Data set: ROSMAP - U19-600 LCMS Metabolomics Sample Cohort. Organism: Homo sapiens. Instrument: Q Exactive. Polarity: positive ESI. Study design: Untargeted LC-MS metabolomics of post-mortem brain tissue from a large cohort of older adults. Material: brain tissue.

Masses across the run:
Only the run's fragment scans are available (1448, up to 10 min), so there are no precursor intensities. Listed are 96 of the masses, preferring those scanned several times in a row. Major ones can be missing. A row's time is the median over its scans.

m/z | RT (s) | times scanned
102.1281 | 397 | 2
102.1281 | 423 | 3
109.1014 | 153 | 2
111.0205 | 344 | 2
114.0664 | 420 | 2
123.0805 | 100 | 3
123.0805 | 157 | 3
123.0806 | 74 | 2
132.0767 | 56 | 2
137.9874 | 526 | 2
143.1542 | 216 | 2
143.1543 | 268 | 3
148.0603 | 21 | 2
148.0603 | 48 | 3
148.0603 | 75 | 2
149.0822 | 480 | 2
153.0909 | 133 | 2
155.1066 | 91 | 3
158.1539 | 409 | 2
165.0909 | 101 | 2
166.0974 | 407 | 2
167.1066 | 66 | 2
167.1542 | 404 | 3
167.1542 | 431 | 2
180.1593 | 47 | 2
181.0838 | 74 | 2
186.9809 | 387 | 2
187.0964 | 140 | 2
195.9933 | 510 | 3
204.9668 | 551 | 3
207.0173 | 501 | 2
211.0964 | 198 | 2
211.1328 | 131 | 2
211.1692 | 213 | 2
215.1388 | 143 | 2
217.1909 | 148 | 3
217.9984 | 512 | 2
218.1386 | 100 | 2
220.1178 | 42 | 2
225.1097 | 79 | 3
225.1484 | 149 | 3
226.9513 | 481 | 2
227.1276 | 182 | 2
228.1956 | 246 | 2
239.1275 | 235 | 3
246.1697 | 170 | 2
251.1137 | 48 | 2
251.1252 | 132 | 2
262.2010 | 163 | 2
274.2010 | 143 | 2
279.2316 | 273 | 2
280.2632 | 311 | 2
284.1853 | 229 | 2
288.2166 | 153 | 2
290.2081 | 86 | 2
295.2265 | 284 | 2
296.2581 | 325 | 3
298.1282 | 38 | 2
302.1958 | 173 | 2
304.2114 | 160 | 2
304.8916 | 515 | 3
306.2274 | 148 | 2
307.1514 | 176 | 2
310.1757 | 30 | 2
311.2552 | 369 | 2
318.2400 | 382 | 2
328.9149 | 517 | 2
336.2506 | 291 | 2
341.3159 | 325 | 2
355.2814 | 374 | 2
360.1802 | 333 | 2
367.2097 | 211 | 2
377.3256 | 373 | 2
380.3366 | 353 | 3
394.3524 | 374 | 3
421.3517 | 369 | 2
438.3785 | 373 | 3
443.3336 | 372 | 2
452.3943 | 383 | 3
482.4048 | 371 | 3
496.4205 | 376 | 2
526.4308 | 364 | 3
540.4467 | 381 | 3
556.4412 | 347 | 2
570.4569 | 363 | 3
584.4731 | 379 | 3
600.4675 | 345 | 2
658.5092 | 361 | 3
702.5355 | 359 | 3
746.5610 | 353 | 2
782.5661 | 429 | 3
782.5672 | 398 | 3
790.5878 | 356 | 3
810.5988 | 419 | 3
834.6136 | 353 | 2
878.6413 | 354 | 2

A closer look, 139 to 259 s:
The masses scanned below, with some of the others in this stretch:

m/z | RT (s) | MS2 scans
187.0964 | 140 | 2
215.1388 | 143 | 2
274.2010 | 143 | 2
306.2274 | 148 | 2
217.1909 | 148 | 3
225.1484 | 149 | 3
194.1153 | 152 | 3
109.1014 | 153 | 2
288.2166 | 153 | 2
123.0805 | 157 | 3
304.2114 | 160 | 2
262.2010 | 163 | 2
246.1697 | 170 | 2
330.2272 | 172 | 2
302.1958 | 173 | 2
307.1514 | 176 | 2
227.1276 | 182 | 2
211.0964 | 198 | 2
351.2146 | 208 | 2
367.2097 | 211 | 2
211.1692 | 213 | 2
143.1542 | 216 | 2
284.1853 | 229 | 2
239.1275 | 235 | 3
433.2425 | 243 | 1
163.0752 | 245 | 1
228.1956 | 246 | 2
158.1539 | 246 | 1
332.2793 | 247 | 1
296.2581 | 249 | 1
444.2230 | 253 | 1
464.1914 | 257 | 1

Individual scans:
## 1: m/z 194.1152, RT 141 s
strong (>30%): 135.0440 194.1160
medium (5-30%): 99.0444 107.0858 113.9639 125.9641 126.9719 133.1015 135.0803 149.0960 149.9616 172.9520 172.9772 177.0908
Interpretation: Likely inorganic or metal-containing ion. This scan alone may not settle the call.

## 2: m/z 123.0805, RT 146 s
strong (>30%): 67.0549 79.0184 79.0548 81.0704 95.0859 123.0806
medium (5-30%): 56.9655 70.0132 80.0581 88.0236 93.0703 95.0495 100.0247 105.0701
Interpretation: C8H11O+; most likely C8H10O as [M+H]+. No structure assigned.
Peak assignments:
67.0549 C5H7+ (loss of C3H4O)
79.0184 C5H3O+ (loss of C3H8)
79.0548 C6H7+ (loss of C2H4O)
81.0704 C6H9+ (loss of C2H2O)
93.0703 C7H9+ (loss of CH2O)
95.0495 C6H7O+ (loss of C2H4)
95.0859 C7H11+ (loss of CO)
105.0701 C8H9+ (loss of H2O)
123.0806 precursor

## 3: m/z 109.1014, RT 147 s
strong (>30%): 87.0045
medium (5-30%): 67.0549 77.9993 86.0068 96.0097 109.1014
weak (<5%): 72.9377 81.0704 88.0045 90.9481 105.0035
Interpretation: The ion is C8H13+. This scan alone may not settle the call. Much of the strong signal is not assigned to this ion.

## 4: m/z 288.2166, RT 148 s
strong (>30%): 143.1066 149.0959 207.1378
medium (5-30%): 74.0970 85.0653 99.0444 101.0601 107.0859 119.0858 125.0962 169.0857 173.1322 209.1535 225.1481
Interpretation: C15H30NO4+; most likely C15H26O4 as [M+NH4]+. No structure assigned.
Peak assignments:
85.0653 C5H9O+
99.0444 C5H7O2+
101.0601 C5H9O2+
107.0859 C8H11+
119.0858 C9H11+
125.0962 C8H13O+
143.1066 C8H15O2+
149.0959 C10H13O+
173.1322 C13H17+
207.1378 C13H19O2+
209.1535 C13H21O2+
225.1481 C13H21O3+

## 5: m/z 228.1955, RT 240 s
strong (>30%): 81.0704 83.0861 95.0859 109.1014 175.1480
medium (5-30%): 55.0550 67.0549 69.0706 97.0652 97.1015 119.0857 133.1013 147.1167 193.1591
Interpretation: The ion is C13H26NO2+. Likely class: Fatty Acyls.
Peak assignments:
55.0550 C4H7+
67.0549 C5H7+
69.0706 C5H9+
81.0704 C6H9+
83.0861 C6H11+
95.0859 C7H11+
97.0652 C6H9O+
97.1015 C7H13+
109.1014 C8H13+
119.0857 C9H11+
133.1013 C10H13+
147.1167 C11H15+
175.1480 C13H19+ (loss of 2 H2O + NH3)
193.1591 C13H21O+ (loss of H2O + NH3)

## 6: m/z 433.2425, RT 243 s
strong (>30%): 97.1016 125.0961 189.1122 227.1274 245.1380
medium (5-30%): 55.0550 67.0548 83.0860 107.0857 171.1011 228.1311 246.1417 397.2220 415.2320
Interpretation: Ion formula probably C21H37O9+.
Peak assignments:
55.0550 C4H7+
67.0548 C5H7+
83.0860 C6H11+
97.1016 C7H13+
107.0857 C8H11+
125.0961 C8H13O+
171.1011 C9H15O3+
189.1122 C9H17O4+
227.1274 C12H19O4+
245.1380 C12H21O5+
397.2220 C21H33O7+ (loss of 2 H2O)

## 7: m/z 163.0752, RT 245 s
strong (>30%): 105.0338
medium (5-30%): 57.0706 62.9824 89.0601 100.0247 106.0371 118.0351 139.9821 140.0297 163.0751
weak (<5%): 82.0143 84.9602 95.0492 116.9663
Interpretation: The ion is C10H11O2+.
Peak assignments:
105.0338 C7H5O+ (loss of C3H6O)
163.0751 precursor

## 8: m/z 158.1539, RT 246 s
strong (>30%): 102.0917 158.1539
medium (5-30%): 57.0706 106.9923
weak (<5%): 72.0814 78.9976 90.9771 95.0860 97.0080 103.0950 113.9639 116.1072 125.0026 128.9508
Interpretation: The ion is C9H20NO+.
Peak assignments:
57.0706 C4H9+
72.0814 C4H10N+ (loss of C5H10O)
102.0917 C5H12NO+ (loss of C4H8)
158.1539 precursor

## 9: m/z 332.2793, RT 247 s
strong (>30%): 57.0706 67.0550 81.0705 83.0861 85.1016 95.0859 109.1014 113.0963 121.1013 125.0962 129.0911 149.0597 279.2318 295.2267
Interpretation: The ion is C18H38NO4+.
Peak assignments:
57.0706 C4H9+
67.0550 C5H7+
81.0705 C6H9+
83.0861 C6H11+
85.1016 C6H13+
95.0859 C7H11+
109.1014 C8H13+
113.0963 C7H13O+
121.1013 C9H13+
125.0962 C8H13O+
129.0911 C7H13O2+
279.2318 C18H31O2+ (loss of 2 H2O + NH3)

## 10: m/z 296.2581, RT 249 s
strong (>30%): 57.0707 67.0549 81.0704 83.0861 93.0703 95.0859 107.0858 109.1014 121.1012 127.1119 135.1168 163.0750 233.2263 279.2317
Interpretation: The ion is C18H34NO2+.
Peak assignments:
57.0707 C4H9+
67.0549 C5H7+
81.0704 C6H9+
83.0861 C6H11+
93.0703 C7H9+
95.0859 C7H11+
107.0858 C8H11+
109.1014 C8H13+
121.1012 C9H13+
127.1119 C8H15O+
135.1168 C10H15+
233.2263 C17H29+ (loss of CH5NO2)
279.2317 C18H31O2+ (loss of NH3)

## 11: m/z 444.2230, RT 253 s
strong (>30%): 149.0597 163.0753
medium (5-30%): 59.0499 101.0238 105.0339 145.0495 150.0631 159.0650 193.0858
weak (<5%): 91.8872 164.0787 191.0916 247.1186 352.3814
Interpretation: C21H34NO9+; most likely C21H30O9 as [M+NH4]+. No structure assigned.
Peak assignments:
59.0499 C3H7O+
101.0238 C4H5O3+
105.0339 C7H5O+
145.0495 C6H9O4+
149.0597 C9H9O2+
159.0650 C7H11O4+
163.0753 C10H11O2+
193.0858 C11H13O3+

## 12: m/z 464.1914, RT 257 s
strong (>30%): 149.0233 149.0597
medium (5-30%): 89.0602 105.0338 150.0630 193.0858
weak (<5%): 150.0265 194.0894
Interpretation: C23H30NO9+; most likely C23H26O9 as [M+NH4]+. No structure assigned. Likely class: Benzene and substituted derivatives.
Peak assignments:
89.0602 C4H9O2+
105.0338 C7H5O+
149.0233 C8H5O3+
149.0597 C9H9O2+
193.0858 C11H13O3+
Possible structures for C23H26O9 [M+NH4]+ (probability):
O=C(OCCOCCOC(=O)c1ccccc1C(=O)OCCOCCO)c1ccccc1 (in silico): 0.23
other: 0.77

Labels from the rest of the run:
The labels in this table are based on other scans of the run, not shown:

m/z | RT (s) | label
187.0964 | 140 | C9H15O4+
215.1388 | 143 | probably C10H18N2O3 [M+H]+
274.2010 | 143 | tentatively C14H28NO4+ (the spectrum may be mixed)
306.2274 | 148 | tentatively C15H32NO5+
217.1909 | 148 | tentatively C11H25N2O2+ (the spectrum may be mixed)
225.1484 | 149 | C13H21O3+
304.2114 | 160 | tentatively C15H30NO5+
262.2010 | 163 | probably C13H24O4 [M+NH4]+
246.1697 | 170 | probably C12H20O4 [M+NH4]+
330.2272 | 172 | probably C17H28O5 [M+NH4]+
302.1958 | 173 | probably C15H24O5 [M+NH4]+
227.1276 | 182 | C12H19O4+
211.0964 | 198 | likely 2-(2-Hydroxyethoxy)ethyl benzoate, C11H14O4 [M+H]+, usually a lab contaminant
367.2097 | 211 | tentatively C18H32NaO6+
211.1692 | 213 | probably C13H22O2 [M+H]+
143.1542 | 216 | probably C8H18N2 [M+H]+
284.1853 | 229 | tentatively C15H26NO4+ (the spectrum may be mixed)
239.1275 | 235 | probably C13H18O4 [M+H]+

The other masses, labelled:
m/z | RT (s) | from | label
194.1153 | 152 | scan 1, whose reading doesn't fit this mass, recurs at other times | unassigned (perhaps background, or a peak's tail)
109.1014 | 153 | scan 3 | probably C8H13+ (the spectrum may be mixed)
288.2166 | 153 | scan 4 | probably C15H26O4 [M+NH4]+
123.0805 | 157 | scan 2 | probably C8H10O [M+H]+
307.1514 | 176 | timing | probably [M+Na]+ of the molecule that gives 302.1958 (C15H24O5)
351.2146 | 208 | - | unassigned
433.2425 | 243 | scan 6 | tentatively C21H37O9+
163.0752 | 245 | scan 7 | C10H11O2+
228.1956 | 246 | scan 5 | C13H26NO2+
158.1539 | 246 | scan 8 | C9H20NO+
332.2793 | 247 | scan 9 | C18H38NO4+
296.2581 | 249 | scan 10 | C18H34NO2+
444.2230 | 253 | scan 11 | probably C21H30O9 [M+NH4]+
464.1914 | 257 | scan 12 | probably C23H26O9 [M+NH4]+

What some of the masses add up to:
- At 173 s, 2 masses probably come from one molecule, C15H24O5: 302.1958 [M+NH4]+ and 307.1514 [M+Na]+.